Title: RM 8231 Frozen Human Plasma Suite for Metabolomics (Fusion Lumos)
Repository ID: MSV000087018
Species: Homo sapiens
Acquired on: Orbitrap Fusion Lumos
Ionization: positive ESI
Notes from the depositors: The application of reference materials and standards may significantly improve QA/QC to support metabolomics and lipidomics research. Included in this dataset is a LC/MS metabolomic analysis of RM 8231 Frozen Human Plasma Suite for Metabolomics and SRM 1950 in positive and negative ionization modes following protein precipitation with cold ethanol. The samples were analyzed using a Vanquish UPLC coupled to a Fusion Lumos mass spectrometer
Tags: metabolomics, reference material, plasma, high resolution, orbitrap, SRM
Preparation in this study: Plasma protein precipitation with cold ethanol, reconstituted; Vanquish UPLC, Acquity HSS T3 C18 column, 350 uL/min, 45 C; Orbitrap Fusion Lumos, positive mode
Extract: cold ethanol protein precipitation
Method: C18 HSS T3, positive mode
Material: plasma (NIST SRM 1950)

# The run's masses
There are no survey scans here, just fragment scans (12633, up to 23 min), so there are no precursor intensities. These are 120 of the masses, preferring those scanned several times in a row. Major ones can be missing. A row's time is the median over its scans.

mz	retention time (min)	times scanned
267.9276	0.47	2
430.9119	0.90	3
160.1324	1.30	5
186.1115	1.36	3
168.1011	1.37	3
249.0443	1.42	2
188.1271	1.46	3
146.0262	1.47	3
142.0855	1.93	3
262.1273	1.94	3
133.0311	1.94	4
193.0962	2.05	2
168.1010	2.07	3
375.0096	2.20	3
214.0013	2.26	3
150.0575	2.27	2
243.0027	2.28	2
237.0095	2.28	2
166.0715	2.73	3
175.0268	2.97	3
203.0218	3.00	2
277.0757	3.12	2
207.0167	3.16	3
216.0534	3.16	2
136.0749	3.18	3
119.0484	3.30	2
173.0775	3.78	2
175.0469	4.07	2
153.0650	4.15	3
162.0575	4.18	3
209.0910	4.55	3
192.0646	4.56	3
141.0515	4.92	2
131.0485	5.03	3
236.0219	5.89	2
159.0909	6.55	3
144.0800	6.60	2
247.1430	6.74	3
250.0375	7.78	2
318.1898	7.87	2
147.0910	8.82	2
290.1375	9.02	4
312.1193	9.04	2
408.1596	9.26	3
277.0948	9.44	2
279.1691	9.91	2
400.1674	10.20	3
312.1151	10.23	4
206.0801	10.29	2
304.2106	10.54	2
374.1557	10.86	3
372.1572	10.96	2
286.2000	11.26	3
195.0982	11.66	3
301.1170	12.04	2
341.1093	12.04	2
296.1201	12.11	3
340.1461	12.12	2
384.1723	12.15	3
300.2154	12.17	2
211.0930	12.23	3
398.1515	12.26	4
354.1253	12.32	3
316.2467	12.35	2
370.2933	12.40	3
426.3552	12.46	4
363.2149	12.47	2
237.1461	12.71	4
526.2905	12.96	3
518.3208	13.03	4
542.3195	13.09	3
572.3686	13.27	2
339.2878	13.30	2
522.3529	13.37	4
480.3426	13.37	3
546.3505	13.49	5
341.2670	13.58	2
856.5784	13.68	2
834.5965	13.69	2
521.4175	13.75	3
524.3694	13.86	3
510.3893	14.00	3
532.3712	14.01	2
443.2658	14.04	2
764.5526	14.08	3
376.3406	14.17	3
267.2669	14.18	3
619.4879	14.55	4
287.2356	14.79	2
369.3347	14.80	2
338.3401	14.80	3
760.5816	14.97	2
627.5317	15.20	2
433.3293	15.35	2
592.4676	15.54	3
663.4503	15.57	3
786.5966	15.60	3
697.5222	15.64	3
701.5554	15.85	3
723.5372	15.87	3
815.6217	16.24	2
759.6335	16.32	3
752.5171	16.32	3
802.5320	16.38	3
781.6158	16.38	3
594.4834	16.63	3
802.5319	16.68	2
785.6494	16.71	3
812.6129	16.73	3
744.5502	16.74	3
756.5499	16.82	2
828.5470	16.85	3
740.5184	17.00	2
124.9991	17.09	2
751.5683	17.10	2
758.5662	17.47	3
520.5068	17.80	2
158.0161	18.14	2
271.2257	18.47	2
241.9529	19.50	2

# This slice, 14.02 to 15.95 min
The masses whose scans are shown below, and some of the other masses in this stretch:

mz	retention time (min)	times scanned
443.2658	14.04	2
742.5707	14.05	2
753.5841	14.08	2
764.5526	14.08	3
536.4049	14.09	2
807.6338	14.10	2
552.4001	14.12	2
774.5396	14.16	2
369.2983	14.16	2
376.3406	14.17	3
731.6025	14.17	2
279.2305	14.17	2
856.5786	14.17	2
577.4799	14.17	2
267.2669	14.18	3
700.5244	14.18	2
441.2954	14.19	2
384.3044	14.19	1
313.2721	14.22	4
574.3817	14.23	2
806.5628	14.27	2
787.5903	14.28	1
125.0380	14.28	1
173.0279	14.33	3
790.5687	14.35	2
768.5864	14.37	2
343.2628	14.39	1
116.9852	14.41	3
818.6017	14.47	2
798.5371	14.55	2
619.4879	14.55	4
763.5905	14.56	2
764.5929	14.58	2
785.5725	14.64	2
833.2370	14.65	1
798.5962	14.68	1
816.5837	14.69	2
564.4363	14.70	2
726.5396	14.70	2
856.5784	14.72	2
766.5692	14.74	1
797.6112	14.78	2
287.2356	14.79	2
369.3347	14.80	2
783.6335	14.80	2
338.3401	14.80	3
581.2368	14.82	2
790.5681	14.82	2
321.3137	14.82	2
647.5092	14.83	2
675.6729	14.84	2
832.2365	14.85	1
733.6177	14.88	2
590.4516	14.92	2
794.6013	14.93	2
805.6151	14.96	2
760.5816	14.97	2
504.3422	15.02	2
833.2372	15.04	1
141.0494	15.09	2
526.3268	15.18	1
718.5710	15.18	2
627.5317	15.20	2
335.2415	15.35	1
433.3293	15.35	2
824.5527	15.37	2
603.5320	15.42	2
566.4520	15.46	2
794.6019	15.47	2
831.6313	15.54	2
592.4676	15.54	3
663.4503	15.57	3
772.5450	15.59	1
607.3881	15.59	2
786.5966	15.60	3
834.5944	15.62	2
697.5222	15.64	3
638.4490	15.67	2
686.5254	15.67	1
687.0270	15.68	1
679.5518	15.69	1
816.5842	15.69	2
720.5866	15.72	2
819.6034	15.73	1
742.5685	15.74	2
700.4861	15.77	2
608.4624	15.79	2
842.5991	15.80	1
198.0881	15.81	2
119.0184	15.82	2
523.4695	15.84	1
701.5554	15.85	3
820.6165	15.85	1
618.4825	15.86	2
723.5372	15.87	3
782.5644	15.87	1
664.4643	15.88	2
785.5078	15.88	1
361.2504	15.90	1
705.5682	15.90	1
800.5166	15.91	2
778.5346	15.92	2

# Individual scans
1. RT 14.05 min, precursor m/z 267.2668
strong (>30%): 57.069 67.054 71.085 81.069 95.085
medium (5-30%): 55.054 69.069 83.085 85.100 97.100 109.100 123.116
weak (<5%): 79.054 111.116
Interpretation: The ion is C18H35O+. Class: Fatty Acyls.
Fragment ions: m/z 55.054 C4H7+; m/z 57.069 C4H9+; m/z 67.054 C5H7+; m/z 69.069 C5H9+ (loss of C13H26O); m/z 71.085 C5H11+ (loss of C13H24O); m/z 81.069 C6H9+ (loss of C12H26O); m/z 83.085 C6H11+ (loss of C12H24O); m/z 85.100 C6H13+ (loss of C12H22O); m/z 95.085 C7H11+ (loss of C11H24O); m/z 97.100 C7H13+ (loss of C11H22O); m/z 109.100 C8H13+ (loss of C10H22O); m/z 123.116 C9H15+ (loss of C9H20O)

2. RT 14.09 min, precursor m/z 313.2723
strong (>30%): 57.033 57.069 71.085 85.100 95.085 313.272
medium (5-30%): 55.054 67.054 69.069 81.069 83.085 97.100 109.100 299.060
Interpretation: The ion is C19H37O3+. Class: Glycerolipids. Possibly formed in the source.
Fragment ions: m/z 55.054 C4H7+; m/z 57.033 C3H5O+; m/z 57.069 C4H9+; m/z 67.054 C5H7+; m/z 69.069 C5H9+; m/z 71.085 C5H11+; m/z 81.069 C6H9+; m/z 83.085 C6H11+; m/z 85.100 C6H13+; m/z 95.085 C7H11+; m/z 97.100 C7H13+; m/z 109.100 C8H13+; m/z 313.272 precursor

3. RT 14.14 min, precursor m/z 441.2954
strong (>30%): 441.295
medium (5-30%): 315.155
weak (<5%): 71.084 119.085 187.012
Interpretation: Ion C26H42NaO4+, likely [M+Na]+ of C26H42O4; structure open. Class: Benzene and substituted derivatives.
Possible structures for C26H42O4 [M+Na]+ (probability): 37% Diisononyl phthalate, CC(C)CCCCCCOC(=O)c1ccccc1C(=O)OCCCCCCC(C)C; 6% bis(2,5-dimethylheptyl) benzene-1,2-dicarboxylate, CCC(C)CCC(C)COC(=O)c1ccccc1C(=O)OCC(C)CCC(C)CC; 6% Bis(3,5,5-trimethylhexyl) phthalate, CC(CCOC(=O)c1ccccc1C(=O)OCCC(C)CC(C)(C)C)CC(C)(C)C; 6% bis(2-ethylheptyl) benzene-1,2-dicarboxylate, CCCCCC(CC)COC(=O)c1ccccc1C(=O)OCC(CC)CCCCC; 5% bis(2-methyloctyl) benzene-1,2-dicarboxylate, CCCCCCC(C)COC(=O)c1ccccc1C(=O)OCC(C)CCCCCC; 40% something else
Fragment ions: m/z 71.084 C5H11+; m/z 119.085 C9H11+; m/z 315.155 C17H24NaO4+ (loss of C9H18); m/z 441.295 precursor

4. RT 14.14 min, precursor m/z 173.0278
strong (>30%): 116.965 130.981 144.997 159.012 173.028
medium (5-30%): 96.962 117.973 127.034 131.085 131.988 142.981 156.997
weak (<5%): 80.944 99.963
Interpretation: Likely inorganic or metal-containing ion. This scan alone may not settle the call.

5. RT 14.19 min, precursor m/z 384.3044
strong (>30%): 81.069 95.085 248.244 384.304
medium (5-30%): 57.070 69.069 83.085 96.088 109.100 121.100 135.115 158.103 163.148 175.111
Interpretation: Fragments with one fitting formula: 135.115 C10H15+, 121.100 C9H13+, 109.100 C8H13+, 95.085 C7H11+, 83.085 C6H11+, 81.069 C6H9+, 69.069 C5H9+, 57.070 C4H9+.

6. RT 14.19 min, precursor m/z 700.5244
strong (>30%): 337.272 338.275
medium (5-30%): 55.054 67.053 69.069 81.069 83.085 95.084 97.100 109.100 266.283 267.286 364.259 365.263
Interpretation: The ion is C39H75NO7P+.
Fragment ions: m/z 55.054 C4H7+; m/z 67.053 C5H7+; m/z 69.069 C5H9+; m/z 81.069 C6H9+; m/z 83.085 C6H11+; m/z 95.084 C7H11+; m/z 97.100 C7H13+; m/z 109.100 C8H13+; m/z 266.283 C18H36N+; m/z 337.272 C21H37O3+

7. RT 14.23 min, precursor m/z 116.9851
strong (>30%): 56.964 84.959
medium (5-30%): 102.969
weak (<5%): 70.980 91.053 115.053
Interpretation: Likely inorganic or metal-containing ion.

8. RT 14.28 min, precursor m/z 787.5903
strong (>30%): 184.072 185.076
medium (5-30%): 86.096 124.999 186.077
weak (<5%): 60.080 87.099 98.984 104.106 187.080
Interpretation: Tentative composition C41H85N2NaO8P+. This ion alone may not settle the call.
Fragment ions: m/z 60.080 C3H10N+; m/z 86.096 C5H12N+

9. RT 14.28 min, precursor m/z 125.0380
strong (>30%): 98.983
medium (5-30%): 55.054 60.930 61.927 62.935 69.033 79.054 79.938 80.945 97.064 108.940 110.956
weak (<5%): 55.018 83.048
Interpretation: Not annotated.

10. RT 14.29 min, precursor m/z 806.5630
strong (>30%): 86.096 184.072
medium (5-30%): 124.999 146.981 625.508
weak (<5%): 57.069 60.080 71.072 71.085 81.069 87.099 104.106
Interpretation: Probably PC 38:6, C46H80NO8P, as [M+H]+.
Fragment ions: m/z 86.096 C5H12N+; m/z 124.999 C2H6O4P+; m/z 184.072 C5H15NO4P+

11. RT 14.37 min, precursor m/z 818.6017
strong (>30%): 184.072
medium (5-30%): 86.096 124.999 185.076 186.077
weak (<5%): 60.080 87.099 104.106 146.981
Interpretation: Ion C48H85NO7P+, likely [M+H]+ of C48H84NO7P; structure open. Class: Glycerophospholipids.
Fragment ions: m/z 86.096 C5H12N+; m/z 124.999 C2H6O4P+; m/z 184.072 C5H15NO4P+

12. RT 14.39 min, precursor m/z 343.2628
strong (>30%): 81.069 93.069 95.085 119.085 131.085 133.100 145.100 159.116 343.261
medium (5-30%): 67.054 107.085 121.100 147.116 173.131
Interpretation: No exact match. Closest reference: FA 22:6 ([M+H]+ 329.2475), shifted by +14.0157 (+CH2). (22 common, 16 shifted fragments) Formula C23H34O2, [M+H]+. Probably one more CH2 (methylated form or homolog); the site is not known. The formula is firmer than the structure.
Fragment ions: m/z 67.054 C5H7+; m/z 81.069 C6H9+; m/z 93.069 C7H9+; m/z 95.085 C7H11+; m/z 107.085 C8H11+; m/z 119.085 C9H11+; m/z 121.100 C9H13+; m/z 131.085 C10H11+; m/z 133.100 C10H13+; m/z 145.100 C11H13+ (loss of C12H22O2); m/z 147.116 C11H15+ (loss of C12H20O2); m/z 159.116 C12H15+ (loss of C11H20O2); m/z 173.131 C13H17+ (loss of C10H18O2); m/z 343.261 precursor

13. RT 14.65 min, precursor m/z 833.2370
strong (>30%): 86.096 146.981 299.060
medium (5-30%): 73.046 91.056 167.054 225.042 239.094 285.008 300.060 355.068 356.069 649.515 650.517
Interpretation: Fragments with one fitting formula: 86.096 C5H12N+.

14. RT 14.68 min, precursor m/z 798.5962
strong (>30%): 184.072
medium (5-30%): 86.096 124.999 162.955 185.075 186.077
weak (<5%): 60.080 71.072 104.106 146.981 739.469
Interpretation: Tentative composition C45H85NO8P+.
Fragment ions: m/z 86.096 C5H12N+; m/z 124.999 C2H6O4P+; m/z 184.072 C5H15NO4P+

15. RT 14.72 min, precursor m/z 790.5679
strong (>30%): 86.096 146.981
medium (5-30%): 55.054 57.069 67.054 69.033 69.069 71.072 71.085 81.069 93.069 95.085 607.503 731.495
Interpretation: The ion is C44H82NNaO7P+. Class: Glycerophospholipids. This ion alone may not settle the call.
Fragment ions: m/z 55.054 C4H7+; m/z 57.069 C4H9+; m/z 67.054 C5H7+; m/z 69.033 C4H5O+; m/z 69.069 C5H9+; m/z 71.085 C5H11+; m/z 81.069 C6H9+; m/z 86.096 C5H12N+; m/z 93.069 C7H9+; m/z 95.085 C7H11+; m/z 146.981 C2H5NaO4P+; m/z 731.495 C41H73NaO7P+ (loss of C3H9N)

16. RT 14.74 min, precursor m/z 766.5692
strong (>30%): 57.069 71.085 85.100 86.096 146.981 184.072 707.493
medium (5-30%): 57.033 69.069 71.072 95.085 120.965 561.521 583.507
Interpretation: Tentative composition C44H81NO7P+. Class: Glycerophospholipids.
Fragment ions: m/z 57.033 C3H5O+; m/z 57.069 C4H9+; m/z 69.069 C5H9+; m/z 71.085 C5H11+; m/z 85.100 C6H13+; m/z 86.096 C5H12N+; m/z 95.085 C7H11+; m/z 184.072 C5H15NO4P+; m/z 561.521 C37H69O3+; m/z 583.507 C42H65N+•; m/z 707.493 C41H72O7P+ (loss of C3H9N)

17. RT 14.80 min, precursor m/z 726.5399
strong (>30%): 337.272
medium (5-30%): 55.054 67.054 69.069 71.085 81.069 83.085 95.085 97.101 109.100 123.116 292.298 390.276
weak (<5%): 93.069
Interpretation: Ion C41H77NO7P+, likely [M+H]+ of C41H76NO7P; structure open. Class: Glycerophospholipids.
Fragment ions: m/z 55.054 C4H7+; m/z 67.054 C5H7+; m/z 69.069 C5H9+; m/z 71.085 C5H11+; m/z 81.069 C6H9+; m/z 83.085 C6H11+; m/z 93.069 C7H9+; m/z 95.085 C7H11+; m/z 97.101 C7H13+; m/z 109.100 C8H13+; m/z 123.116 C9H15+; m/z 292.298 C20H38N+; m/z 337.272 C21H37O3+; m/z 390.276 C27H36NO+

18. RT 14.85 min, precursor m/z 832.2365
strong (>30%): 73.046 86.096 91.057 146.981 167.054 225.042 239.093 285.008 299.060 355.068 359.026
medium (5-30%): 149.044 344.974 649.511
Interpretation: Fragments with one fitting formula: 86.096 C5H12N+.

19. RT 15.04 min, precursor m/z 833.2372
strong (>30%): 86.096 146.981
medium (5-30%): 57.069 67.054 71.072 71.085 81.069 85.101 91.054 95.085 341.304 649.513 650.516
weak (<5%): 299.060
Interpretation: Fragments with one fitting formula: 95.085 C7H11+, 91.054 C7H7+, 86.096 C5H12N+, 85.101 C6H13+, 81.069 C6H9+, 71.085 C5H11+, 67.054 C5H7+, 57.069 C4H9+.

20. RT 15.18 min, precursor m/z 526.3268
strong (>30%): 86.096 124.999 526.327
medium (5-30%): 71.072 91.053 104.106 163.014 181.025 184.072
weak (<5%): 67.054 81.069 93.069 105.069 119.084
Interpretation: Tentative formulas, best first: C28H49NO6P+, score 0.59. Top candidate: [M+H]+ of C28H48NO6P. Under C28H49NO6P+: fragments: 184.072 C5H15NO4P+, 181.025 C5H10O5P+, 163.014 C5H8O4P+, 124.999 C2H6O4P+, 119.084 C9H11+, 104.106 C5H14NO+, 91.053 C7H7+, 86.096 C5H12N+, 81.069 C6H9+.

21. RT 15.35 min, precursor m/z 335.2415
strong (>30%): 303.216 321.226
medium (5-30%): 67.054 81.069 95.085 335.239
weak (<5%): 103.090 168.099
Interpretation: Fragments with one fitting formula: 95.085 C7H11+, 81.069 C6H9+, 67.054 C5H7+.

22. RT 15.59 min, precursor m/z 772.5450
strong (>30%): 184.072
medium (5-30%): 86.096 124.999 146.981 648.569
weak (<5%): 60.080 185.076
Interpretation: Probably PC 34:3;O, C42H78NO9P, as [M+H]+.
Fragment ions: m/z 86.096 C5H12N+; m/z 124.999 C2H6O4P+; m/z 184.072 C5H15NO4P+

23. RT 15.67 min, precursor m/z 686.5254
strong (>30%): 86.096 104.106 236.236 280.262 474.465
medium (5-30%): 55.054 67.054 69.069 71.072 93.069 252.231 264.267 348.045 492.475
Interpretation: Fragments with one fitting formula: 104.106 C5H14NO+, 93.069 C7H9+, 86.096 C5H12N+, 69.069 C5H9+, 67.054 C5H7+, 55.054 C4H7+. Commonly read as 104.106 (choline), though other structures fit.

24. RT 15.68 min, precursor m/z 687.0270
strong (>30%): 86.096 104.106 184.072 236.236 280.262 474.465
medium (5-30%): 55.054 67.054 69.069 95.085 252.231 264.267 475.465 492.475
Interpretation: Fragments with one fitting formula: 104.106 C5H14NO+, 95.085 C7H11+, 86.096 C5H12N+, 69.069 C5H9+, 67.054 C5H7+, 55.054 C4H7+. Commonly read as 104.106 (choline), though other structures fit.

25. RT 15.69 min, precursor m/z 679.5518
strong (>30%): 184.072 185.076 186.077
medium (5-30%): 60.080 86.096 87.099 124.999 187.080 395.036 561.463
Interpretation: Fragments with one fitting formula: 86.096 C5H12N+, 60.080 C3H10N+.

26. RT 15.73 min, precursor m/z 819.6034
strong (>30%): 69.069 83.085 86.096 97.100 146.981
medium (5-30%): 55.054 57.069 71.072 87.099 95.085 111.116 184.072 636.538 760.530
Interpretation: Tentative composition C48H85NO7P+. What was isolated is the M+1 isotope of that ion.

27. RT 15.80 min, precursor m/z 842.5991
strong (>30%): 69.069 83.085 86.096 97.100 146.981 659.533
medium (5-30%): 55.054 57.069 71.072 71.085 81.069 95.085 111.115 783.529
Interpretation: Tentatively the lipid PC O-40:6 (C48H86NO7P, [M+Na]+). This ion alone may not settle the call.
Fragment ions: m/z 55.054 C4H7+; m/z 57.069 C4H9+; m/z 69.069 C5H9+; m/z 71.085 C5H11+; m/z 81.069 C6H9+; m/z 83.085 C6H11+; m/z 86.096 C5H12N+; m/z 95.085 C7H11+; m/z 97.100 C7H13+; m/z 111.115 C8H15+; m/z 146.981 C2H5NaO4P+

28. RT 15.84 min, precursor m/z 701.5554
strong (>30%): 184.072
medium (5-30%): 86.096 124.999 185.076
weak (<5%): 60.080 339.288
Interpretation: sphingomyelin; SM 34:2;O2; C39H77N2O6P; [M+H]+.
Fragment ions: m/z 86.096 C5H12N+; m/z 124.999 C2H6O4P+; m/z 184.072 C5H15NO4P+

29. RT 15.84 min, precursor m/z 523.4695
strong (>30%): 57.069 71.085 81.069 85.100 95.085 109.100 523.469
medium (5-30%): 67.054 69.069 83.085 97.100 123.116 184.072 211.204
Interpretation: Ion C33H63O4+, likely [M+H-H2O]+ of C33H64O5; structure open.
Fragment ions: m/z 57.069 C4H9+; m/z 67.054 C5H7+; m/z 69.069 C5H9+; m/z 71.085 C5H11+; m/z 81.069 C6H9+; m/z 83.085 C6H11+; m/z 85.100 C6H13+; m/z 95.085 C7H11+; m/z 97.100 C7H13+; m/z 109.100 C8H13+; m/z 123.116 C9H15+; m/z 211.204 C14H27O+; m/z 523.469 precursor

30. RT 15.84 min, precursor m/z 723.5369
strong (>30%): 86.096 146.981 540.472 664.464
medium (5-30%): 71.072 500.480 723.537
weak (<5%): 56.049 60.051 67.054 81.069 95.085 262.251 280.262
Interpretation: Comes out with scan 28, and together they fit one molecule, C39H77N2O6P, as [M+H]+ there and [M+Na]+ here. [M+Na]+ of SM 34:2;O2, C39H77N2O6P.
Fragment ions: m/z 86.096 C5H12N+; m/z 146.981 C2H5NaO4P+; m/z 280.262 C18H34NO+; m/z 500.480 C34H62NO+; m/z 664.464 C36H68NNaO6P+ (loss of C3H9N); m/z 723.537 precursor

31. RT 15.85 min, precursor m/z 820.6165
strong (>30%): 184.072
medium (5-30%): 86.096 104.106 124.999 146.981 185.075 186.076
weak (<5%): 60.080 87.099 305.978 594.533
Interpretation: Elutes with scan 27, and the two masses fit one molecule, C48H86NO7P, as [M+Na]+ there and [M+H]+ here. So this ion is probably C48H87NO7P+.
Fragment ions: m/z 60.080 C3H10N+; m/z 86.096 C5H12N+; m/z 104.106 C5H14NO+; m/z 124.999 C2H6O4P+; m/z 184.072 C5H15NO4P+

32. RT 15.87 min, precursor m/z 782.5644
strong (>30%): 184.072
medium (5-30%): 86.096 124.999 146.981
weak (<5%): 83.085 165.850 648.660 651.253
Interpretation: The ion is C42H82NNaO8P+.
Fragment ions: m/z 86.096 C5H12N+; m/z 146.981 C2H5NaO4P+

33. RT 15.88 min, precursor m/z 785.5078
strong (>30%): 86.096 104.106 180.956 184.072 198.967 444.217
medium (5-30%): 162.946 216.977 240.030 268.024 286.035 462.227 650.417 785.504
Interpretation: Fragments with one fitting formula: 104.106 C5H14NO+, 86.096 C5H12N+. Commonly read as 104.106 (choline), though other structures fit.

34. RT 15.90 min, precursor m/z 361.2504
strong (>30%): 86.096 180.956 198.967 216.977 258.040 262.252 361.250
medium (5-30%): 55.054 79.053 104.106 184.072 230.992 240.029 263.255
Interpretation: Fragments with one fitting formula: 104.106 C5H14NO+, 86.096 C5H12N+, 79.053 C6H7+, 55.054 C4H7+. Commonly read as 104.106 (choline), though other structures fit.

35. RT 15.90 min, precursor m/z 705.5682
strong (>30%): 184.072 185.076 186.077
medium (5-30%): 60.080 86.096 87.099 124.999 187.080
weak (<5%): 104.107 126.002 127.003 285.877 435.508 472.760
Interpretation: Fragments with one fitting formula: 86.096 C5H12N+, 60.080 C3H10N+.

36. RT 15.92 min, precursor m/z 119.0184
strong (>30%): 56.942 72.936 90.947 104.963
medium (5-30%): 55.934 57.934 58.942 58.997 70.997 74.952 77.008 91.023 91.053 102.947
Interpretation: Likely inorganic or metal-containing ion.

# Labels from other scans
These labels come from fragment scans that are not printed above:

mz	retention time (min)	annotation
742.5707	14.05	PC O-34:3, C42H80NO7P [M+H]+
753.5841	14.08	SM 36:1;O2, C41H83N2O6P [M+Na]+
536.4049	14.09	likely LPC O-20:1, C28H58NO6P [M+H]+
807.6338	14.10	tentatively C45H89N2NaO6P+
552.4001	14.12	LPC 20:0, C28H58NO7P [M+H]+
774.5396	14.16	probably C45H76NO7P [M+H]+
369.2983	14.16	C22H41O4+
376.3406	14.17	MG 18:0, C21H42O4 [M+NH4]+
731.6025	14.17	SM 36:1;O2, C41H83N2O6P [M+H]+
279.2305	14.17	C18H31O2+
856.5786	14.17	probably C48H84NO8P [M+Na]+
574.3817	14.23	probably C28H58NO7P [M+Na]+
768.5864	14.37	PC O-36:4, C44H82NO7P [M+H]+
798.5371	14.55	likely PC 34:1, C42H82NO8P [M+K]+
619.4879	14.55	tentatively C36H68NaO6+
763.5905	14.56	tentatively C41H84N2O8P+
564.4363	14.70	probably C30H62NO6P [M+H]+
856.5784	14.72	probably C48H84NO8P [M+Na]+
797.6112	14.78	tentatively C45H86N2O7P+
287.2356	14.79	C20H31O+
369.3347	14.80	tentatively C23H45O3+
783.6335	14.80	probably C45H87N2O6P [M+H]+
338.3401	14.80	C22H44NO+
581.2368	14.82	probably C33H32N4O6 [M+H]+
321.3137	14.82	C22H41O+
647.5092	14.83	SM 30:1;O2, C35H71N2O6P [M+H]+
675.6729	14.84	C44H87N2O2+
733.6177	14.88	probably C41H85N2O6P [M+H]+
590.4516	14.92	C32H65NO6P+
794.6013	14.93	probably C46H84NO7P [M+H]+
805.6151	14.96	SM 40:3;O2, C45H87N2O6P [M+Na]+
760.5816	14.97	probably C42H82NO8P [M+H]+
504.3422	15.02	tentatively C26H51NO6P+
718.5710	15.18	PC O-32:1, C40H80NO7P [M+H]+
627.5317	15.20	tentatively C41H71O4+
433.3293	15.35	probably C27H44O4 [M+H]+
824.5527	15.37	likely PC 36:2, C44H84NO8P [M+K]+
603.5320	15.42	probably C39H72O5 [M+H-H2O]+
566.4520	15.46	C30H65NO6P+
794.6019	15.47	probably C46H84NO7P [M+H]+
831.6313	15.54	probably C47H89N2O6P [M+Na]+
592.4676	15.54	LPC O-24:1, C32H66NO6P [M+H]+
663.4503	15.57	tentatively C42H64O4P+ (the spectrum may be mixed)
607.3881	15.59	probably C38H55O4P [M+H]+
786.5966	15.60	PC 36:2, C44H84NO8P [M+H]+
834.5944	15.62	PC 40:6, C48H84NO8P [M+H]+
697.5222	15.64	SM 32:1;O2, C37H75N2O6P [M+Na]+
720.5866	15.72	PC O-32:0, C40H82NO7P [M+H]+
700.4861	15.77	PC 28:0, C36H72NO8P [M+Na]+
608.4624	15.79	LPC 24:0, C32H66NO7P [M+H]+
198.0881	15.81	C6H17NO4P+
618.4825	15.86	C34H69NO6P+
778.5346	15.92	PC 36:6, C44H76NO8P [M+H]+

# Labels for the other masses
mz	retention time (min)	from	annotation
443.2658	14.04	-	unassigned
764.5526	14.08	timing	probably [M+Na]+ of the molecule that gives 742.5707 (PC O-34:3)
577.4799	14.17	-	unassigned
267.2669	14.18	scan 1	C18H35O+
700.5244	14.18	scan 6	C39H75NO7P+
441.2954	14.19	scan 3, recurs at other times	probably C26H42O4 [M+Na]+ (perhaps background, or a peak's tail)
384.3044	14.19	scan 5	unassigned
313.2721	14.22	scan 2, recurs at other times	C19H37O3+ (perhaps background, or a peak's tail)
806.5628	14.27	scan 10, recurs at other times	likely PC 38:6, C46H80NO8P [M+H]+ (perhaps background, or a peak's tail)
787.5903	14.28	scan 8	tentatively C41H85N2NaO8P+
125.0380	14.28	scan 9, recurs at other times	unassigned (perhaps background, or a peak's tail)
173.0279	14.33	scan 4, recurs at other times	probably an inorganic or metal-containing ion (perhaps background, or a peak's tail)
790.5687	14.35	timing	probably [M+Na]+ of the molecule that gives 768.5864 (PC O-36:4)
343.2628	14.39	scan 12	probably C23H34O2 [M+H]+
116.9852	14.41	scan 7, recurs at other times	probably an inorganic or metal-containing ion (perhaps background, or a peak's tail)
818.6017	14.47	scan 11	probably C48H84NO7P [M+H]+
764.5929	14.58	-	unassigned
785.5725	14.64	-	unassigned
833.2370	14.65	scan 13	unassigned
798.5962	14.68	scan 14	tentatively C45H85NO8P+
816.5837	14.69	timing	probably [M+H-H2O]+ of the molecule that gives 856.5784 (C48H84NO8P)
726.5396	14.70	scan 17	probably C41H76NO7P [M+H]+
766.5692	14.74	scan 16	tentatively C44H81NO7P+
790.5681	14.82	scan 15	probably C44H82NNaO7P+
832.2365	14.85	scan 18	unassigned
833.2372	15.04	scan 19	unassigned
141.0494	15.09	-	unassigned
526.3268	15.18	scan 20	unassigned
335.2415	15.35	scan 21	unassigned
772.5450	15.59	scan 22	likely PC 34:3;O, C42H78NO9P [M+H]+
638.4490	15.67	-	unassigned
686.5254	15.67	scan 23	unassigned
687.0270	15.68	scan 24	unassigned
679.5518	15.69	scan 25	unassigned
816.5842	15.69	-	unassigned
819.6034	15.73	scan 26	perhaps an isotope peak of C48H85NO7P+
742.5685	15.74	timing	probably [M+Na]+ of the molecule that gives 720.5866 (PC O-32:0)
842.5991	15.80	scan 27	tentatively PC O-40:6, C48H86NO7P [M+Na]+
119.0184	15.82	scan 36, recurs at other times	probably an inorganic or metal-containing ion (perhaps background, or a peak's tail)
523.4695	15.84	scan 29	probably C33H64O5 [M+H-H2O]+
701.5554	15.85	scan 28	SM 34:2;O2, C39H77N2O6P [M+H]+
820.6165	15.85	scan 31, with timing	probably [M+H]+ of the molecule that gives 842.5991 (tentatively PC O-40:6)
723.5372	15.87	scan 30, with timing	probably [M+Na]+ of the molecule that gives 701.5554 (SM 34:2;O2)
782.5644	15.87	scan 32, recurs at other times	C42H82NNaO8P+ (perhaps background, or a peak's tail)
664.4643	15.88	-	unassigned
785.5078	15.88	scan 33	unassigned
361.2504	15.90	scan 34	unassigned
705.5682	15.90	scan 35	unassigned
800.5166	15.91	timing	probably [M+Na]+ of the molecule that gives 778.5346 (PC 36:6)

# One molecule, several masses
- At 14.05 min, 2 masses probably come from one molecule, PC O-34:3 (C42H80NO7P): 742.5707 [M+H]+ and 764.5526 [M+Na]+.
- At 14.37 min, 2 masses probably come from one molecule, PC O-36:4 (C44H82NO7P): 768.5864 [M+H]+ and 790.5687 [M+Na]+.
- At 14.72 min, 2 masses probably come from one molecule, C48H84NO8P: 856.5784 [M+Na]+ and 816.5837 [M+H-H2O]+.
- At 15.72 min, 2 masses probably come from one molecule, PC O-32:0 (C40H82NO7P): 720.5866 [M+H]+ and 742.5685 [M+Na]+.
- At 15.80 min, 2 masses probably come from one molecule, tentatively PC O-40:6 (C48H86NO7P): 842.5991 [M+Na]+ and 820.6165 [M+H]+.
- At 15.85 min, 2 masses probably come from one molecule, SM 34:2;O2 (C39H77N2O6P): 701.5554 [M+H]+ and 723.5372 [M+Na]+.
- At 15.92 min, 2 masses probably come from one molecule, PC 36:6 (C44H76NO8P): 778.5346 [M+H]+ and 800.5166 [M+Na]+.